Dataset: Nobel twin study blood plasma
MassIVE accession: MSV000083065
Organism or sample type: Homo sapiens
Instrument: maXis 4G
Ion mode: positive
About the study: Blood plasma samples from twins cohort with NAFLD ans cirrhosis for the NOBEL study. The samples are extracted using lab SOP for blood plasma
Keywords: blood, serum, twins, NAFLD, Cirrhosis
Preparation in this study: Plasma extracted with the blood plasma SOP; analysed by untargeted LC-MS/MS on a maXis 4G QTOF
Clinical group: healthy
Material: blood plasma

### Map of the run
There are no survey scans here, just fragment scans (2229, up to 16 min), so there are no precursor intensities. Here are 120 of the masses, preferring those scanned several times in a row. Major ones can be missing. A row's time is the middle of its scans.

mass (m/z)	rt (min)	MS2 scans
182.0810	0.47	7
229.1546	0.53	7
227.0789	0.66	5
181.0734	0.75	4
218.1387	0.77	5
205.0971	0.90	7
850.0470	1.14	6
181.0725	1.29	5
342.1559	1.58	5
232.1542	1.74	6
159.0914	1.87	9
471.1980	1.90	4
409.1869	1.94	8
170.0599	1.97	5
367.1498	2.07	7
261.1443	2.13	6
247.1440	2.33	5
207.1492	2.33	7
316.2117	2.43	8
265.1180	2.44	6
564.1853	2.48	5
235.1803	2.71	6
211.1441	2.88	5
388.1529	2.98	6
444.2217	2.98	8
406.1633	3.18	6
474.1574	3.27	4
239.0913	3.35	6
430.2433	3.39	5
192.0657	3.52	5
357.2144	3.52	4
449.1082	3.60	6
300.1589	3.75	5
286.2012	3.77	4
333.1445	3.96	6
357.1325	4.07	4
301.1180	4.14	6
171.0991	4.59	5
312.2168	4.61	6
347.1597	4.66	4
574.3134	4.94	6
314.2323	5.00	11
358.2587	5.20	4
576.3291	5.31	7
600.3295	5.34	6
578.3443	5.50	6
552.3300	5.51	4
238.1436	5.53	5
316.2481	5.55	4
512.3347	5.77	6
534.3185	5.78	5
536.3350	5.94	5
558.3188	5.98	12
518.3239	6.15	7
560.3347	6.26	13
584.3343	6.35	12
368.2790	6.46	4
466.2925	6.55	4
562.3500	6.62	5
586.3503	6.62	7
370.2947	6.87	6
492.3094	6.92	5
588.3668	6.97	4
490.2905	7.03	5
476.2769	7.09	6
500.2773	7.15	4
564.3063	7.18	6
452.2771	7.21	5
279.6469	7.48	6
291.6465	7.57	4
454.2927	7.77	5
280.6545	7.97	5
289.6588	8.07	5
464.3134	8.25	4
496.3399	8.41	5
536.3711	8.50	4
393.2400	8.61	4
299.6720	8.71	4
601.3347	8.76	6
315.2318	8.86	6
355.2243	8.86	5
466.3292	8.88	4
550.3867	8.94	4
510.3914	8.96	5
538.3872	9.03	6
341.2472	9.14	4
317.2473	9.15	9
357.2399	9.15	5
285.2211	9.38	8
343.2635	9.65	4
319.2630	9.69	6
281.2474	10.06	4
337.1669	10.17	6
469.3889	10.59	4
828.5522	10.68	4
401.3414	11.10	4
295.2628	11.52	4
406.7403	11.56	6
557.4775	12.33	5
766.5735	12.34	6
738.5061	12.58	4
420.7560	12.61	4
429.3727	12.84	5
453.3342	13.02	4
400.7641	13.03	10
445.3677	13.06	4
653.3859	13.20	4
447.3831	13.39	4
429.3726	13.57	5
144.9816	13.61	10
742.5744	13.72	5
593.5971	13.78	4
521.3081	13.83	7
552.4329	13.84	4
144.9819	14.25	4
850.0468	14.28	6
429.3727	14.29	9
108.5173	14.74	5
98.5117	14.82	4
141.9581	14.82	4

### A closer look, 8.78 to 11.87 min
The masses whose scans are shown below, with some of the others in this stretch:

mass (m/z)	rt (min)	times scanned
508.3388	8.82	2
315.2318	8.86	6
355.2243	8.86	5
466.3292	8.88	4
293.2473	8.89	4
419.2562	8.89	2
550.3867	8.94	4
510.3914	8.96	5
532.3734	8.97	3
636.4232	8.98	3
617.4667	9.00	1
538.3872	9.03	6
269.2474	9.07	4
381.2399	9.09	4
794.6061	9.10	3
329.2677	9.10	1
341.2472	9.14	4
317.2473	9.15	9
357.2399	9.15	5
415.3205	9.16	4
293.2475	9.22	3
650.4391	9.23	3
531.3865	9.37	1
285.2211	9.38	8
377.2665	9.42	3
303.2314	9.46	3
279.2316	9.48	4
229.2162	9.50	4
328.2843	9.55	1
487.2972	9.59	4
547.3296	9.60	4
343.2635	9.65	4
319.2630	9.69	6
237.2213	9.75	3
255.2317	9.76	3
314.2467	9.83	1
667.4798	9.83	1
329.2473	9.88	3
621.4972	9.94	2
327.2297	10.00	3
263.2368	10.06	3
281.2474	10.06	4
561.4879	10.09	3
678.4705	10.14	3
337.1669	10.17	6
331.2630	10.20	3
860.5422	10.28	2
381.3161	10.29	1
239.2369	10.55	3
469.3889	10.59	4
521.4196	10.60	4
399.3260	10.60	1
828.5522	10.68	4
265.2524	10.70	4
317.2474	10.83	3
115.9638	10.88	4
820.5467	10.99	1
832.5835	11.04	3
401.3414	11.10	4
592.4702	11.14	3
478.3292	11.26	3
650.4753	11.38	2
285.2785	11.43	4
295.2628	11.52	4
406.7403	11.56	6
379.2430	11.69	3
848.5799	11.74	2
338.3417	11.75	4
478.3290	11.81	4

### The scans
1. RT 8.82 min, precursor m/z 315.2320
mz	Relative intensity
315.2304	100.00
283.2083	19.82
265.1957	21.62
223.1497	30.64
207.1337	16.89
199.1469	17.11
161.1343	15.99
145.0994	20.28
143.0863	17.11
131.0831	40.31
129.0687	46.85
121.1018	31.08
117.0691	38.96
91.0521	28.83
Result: Tentative composition C21H31O2+.

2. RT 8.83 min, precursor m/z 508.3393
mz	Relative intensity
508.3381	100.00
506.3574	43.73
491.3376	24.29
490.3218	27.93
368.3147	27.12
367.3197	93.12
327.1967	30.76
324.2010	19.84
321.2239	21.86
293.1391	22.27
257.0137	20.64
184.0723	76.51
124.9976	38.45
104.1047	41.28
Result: Tentative composition C25H51NO7P+.

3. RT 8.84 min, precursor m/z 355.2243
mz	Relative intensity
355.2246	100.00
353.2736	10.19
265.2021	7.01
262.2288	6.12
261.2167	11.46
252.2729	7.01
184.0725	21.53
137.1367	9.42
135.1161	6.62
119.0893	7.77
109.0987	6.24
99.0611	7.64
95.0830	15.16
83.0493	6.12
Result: By mass alone: 135.1161 C10H15+, 83.0493 C5H7O+.

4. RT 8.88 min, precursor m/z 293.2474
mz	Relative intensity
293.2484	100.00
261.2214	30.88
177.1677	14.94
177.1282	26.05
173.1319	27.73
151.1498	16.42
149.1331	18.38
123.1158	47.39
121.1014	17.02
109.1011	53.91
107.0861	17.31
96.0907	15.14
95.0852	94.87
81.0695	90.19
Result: Composition C19H33O2+; not identified further. This scan alone may not settle the call.
Annotated peaks:
- 81.0695 C6H9+
- 95.0852 C7H11+
- 107.0861 C8H11+
- 109.1011 C8H13+
- 121.1014 C9H13+
- 123.1158 C9H15+
- 149.1331 C11H17+
- 261.2214 C18H29O+ loss of CH4O
- 293.2484 precursor

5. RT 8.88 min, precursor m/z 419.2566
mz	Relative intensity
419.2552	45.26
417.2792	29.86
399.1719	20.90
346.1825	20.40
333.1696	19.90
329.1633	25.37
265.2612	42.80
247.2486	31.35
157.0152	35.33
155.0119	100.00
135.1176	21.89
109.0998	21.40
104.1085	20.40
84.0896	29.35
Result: Tentative composition C21H40O6P+. This scan alone may not settle the call.

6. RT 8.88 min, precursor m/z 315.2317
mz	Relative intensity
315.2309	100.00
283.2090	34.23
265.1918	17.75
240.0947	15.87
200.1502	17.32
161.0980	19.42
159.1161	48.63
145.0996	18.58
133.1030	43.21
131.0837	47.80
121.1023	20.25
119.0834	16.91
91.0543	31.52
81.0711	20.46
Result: Composition C21H31O2+; not identified further. Some main peaks are unassigned, so the spectrum may be mixed.

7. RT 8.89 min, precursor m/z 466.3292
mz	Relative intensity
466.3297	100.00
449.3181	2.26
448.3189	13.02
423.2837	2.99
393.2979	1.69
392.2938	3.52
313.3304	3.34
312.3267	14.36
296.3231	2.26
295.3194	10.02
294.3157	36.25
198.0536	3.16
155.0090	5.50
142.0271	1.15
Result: Composition C23H49NO6P+; not identified further. This scan alone may not settle the call.

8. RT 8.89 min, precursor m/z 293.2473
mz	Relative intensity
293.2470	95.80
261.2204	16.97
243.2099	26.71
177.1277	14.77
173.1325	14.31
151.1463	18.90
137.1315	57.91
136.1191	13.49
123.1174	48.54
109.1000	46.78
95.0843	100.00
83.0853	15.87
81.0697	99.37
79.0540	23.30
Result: Composition C19H33O2+; not identified further. This scan alone may not settle the call.
Annotated peaks:
- 79.0540 C6H7+
- 81.0697 C6H9+
- 83.0853 C6H11+
- 95.0843 C7H11+
- 109.1000 C8H13+
- 123.1174 C9H15+
- 137.1315 C10H17+
- 177.1277 C12H17O+
- 243.2099 C18H27+
- 261.2204 C18H29O+ loss of CH4O
- 293.2470 precursor

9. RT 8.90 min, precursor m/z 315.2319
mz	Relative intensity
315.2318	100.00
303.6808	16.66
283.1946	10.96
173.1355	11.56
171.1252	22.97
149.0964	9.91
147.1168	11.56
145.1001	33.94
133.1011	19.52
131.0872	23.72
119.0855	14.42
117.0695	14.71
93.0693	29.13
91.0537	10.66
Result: Tentative composition C21H31O2+.

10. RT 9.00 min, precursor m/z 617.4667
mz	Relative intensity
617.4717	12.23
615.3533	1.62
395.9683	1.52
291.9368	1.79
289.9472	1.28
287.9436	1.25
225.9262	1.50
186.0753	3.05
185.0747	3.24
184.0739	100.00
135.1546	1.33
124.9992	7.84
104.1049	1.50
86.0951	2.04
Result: Level 3: SM 28:2;O2 | C33H65N2O6P | [M+H]+.
Annotated peaks:
- 124.9992 C2H6O4P+

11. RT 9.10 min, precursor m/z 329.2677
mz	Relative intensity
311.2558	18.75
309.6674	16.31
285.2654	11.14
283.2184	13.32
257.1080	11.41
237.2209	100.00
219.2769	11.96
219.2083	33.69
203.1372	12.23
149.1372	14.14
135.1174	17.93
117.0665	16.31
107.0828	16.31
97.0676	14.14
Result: Losses from the precursor: H2O to 311.2558.

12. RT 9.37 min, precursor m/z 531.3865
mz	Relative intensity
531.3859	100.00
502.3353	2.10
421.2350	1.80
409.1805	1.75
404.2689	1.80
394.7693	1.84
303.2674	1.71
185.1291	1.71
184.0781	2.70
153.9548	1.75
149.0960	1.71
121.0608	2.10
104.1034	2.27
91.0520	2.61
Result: Tentative composition C27H56NaO8+. This ion alone may not settle the call.

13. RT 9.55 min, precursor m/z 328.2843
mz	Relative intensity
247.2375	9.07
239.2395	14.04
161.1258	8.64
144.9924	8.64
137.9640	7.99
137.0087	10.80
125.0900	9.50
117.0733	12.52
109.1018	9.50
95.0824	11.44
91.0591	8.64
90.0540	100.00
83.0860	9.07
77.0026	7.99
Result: Ion C19H38NO3+, likely [M+H]+ of C19H37NO3; structure open. Likely class: Carboxylic acids and derivatives.
Structure candidates for C19H37NO3 [M+H]+, most likely first:
- 0.14 Ala-C16:0, CCCCCCCCCCCCCCCC(=O)NC(C)C(=O)O
- 0.86 none of these
Annotated peaks:
- 83.0860 C6H11+
- 90.0540 C3H8NO2+
- 109.1018 C8H13+

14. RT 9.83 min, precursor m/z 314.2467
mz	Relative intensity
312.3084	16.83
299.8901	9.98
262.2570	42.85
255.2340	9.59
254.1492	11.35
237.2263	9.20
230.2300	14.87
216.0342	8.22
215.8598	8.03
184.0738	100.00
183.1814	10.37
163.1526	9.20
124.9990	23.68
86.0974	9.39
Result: Unassigned.

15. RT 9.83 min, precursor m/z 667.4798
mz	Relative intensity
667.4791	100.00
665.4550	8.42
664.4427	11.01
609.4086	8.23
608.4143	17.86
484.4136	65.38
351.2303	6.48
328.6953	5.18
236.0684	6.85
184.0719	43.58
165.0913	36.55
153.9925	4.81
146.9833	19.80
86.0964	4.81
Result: Tentatively the lipid SM 30:2;O2 (C35H69N2O6P, [M+Na]+). This ion alone may not settle the call.
Annotated peaks:
- 86.0964 C5H12N+
- 146.9833 C4H4O4P+
- 165.0913 C10H13O2+
- 351.2303 C24H31O2+
- 484.4136 C32H54NO2+
- 667.4791 precursor

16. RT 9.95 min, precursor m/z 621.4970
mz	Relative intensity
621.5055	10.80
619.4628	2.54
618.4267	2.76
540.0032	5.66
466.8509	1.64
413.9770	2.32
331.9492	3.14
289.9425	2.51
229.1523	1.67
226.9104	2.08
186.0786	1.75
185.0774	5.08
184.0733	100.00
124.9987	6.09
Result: sphingomyelin; SM 28:0;O2; C33H69N2O6P; [M+H]+. Sum composition; the individual chains are not resolved.
Annotated peaks:
- 184.0733 C5H15NO4P+

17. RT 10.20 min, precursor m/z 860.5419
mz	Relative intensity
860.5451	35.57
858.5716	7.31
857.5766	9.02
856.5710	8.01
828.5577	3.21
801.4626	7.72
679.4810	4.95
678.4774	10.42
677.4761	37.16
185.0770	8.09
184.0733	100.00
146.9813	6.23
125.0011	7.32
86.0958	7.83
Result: Composition C46H80NNaO10P+; not identified further. This ion alone may not settle the call.
Annotated peaks:
- 86.0958 C5H12N+
- 146.9813 C2H5NaO4P+
- 677.4761 C43H65O6+
- 860.5451 precursor

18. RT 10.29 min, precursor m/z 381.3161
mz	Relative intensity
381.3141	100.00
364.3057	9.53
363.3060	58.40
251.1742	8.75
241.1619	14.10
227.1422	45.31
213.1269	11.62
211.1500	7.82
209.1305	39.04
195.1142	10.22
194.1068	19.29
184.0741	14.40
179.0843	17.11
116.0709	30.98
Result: Losses from the precursor: H2O to 363.3060.

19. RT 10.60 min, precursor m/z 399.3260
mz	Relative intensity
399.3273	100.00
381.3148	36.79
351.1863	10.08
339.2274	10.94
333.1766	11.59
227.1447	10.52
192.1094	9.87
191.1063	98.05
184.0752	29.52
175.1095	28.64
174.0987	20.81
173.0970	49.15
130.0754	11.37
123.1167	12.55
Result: Losses from the precursor: H2O to 381.3148. By mass alone: 123.1167 C9H15+.

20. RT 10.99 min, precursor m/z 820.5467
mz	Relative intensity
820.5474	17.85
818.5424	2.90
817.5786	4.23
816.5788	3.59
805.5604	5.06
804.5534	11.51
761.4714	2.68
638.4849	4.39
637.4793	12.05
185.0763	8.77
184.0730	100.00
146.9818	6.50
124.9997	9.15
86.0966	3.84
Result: Composition C44H80NNaO9P+; not identified further. Likely class: Glycerophospholipids. This scan alone may not settle the call.
Annotated peaks:
- 146.9818 C2H5NaO4P+
- 820.5474 precursor

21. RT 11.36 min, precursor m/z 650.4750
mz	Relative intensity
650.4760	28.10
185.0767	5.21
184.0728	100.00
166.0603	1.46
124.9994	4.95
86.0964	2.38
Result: Fragments are those of a phosphatidylcholine. Mass fits PC 26:0, C34H68NO8P, as [M+H]+.
Annotated peaks:
- 124.9994 C2H6O4P+
- 184.0728 C5H15NO4P+
- 650.4760 precursor

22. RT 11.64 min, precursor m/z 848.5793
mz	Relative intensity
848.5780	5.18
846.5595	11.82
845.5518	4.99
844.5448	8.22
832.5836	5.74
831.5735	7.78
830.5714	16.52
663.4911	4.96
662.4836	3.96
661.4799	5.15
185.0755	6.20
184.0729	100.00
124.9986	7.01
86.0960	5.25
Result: [M+H]+ of PC 40:7;O, C48H82NO9P.
Annotated peaks:
- 86.0960 C5H12N+
- 124.9986 C2H6O4P+
- 184.0729 C5H15NO4P+
- 661.4799 C36H70O8P+
- 848.5780 precursor

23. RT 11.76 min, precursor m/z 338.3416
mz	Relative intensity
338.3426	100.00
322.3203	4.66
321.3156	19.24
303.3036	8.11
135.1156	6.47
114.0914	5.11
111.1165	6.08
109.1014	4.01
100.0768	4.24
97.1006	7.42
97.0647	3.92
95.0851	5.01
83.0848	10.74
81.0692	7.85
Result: Tentatively the lipid FA 22:1 amide (C22H43NO, [M+H]+).
Annotated peaks:
- 81.0692 C6H9+
- 83.0848 C6H11+
- 95.0851 C7H11+
- 97.0647 C6H9O+
- 97.1006 C7H13+
- 109.1014 C8H13+
- 111.1165 C8H15+
- 114.0914 C6H12NO+
- 135.1156 C10H15+
- 303.3036 C22H39+ loss of H2O + NH3
- 338.3426 precursor

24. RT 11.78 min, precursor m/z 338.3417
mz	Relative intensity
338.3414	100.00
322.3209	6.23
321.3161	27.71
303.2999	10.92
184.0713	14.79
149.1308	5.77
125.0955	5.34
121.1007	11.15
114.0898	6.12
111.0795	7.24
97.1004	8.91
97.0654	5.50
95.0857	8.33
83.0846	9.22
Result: By mass alone: 125.0955 C8H13O+, 121.1007 C9H13+, 95.0857 C7H11+.

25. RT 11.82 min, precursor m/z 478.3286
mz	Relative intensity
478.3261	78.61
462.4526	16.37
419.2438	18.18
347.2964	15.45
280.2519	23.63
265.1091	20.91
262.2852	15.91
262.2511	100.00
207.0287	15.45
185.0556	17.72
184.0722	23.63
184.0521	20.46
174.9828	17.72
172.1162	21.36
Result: Tentative composition C24H49NO6P+. This scan alone may not settle the call.

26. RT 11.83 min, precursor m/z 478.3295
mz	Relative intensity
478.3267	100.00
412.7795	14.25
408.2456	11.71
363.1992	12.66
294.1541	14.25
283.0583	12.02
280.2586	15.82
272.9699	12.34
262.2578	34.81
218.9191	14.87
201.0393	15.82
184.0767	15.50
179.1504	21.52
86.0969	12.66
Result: Tentative composition C24H49NO6P+. This scan alone may not settle the call.

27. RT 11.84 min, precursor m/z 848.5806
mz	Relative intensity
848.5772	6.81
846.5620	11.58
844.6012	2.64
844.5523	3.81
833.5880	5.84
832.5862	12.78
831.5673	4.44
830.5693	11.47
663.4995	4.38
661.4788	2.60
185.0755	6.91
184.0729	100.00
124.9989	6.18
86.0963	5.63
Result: Likely the lipid PC 40:7;O (C48H82NO9P, [M+H]+).
Annotated peaks:
- 86.0963 C5H12N+
- 124.9989 C2H6O4P+
- 184.0729 C5H15NO4P+
- 830.5693 C48H81NO8P+ loss of H2O
- 848.5772 precursor

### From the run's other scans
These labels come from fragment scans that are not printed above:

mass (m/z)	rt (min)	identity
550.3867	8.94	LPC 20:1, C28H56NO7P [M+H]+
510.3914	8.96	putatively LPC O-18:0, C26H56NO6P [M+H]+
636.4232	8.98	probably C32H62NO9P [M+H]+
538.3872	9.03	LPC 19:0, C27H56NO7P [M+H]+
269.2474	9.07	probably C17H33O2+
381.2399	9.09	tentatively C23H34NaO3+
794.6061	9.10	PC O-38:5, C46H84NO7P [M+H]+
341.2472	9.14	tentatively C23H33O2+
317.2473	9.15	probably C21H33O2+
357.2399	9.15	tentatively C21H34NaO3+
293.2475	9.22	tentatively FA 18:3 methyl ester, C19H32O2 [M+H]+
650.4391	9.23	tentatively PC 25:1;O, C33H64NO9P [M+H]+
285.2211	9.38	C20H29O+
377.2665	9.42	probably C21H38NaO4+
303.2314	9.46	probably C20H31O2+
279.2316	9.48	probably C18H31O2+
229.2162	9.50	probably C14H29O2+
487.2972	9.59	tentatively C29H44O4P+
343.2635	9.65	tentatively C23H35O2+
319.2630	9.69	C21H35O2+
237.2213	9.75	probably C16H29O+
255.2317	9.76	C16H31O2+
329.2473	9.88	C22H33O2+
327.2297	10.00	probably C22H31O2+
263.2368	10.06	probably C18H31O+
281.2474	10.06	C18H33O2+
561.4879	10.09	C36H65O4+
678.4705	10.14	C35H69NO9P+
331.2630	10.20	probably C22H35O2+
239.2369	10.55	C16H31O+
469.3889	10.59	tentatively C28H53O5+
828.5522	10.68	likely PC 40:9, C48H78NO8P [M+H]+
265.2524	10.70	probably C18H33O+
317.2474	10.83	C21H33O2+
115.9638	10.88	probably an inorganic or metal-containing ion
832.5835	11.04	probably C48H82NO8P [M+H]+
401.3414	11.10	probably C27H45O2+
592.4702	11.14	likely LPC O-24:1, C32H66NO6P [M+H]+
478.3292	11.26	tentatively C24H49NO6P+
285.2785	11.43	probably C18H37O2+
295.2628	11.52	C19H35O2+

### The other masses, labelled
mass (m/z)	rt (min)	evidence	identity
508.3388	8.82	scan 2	tentatively C25H51NO7P+
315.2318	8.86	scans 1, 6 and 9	tentatively C21H31O2+
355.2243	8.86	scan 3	unknown
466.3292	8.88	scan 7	probably C23H49NO6P+
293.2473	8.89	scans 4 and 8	probably C19H33O2+
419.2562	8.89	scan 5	tentatively C21H40O6P+
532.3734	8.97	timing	probably [M+Na]+ of the molecule that gives 510.3914 (putatively LPC O-18:0)
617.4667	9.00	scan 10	SM 28:2;O2, C33H65N2O6P [M+H]+
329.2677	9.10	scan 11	unknown
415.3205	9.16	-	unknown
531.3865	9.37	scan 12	tentatively C27H56NaO8+
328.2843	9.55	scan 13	probably C19H37NO3 [M+H]+
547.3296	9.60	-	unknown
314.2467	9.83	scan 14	unknown
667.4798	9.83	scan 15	tentatively SM 30:2;O2, C35H69N2O6P [M+Na]+
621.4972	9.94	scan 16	SM 28:0;O2, C33H69N2O6P [M+H]+
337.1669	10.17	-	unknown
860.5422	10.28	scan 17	probably C46H80NNaO10P+
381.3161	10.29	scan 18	unknown
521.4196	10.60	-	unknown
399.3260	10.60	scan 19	unknown
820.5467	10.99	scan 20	probably C44H80NNaO9P+
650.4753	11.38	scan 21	PC 26:0, C34H68NO8P [M+H]+
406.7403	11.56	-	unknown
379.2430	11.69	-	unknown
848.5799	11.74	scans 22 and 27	PC 40:7;O, C48H82NO9P [M+H]+
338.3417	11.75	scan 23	tentatively FA 22:1 amide, C22H43NO [M+H]+, usually a lab contaminant
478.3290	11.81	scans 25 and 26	tentatively C24H49NO6P+

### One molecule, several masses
- At 8.96 min, 2 masses probably come from one molecule, putatively LPC O-18:0 (C26H56NO6P): 510.3914 [M+H]+ and 532.3734 [M+Na]+.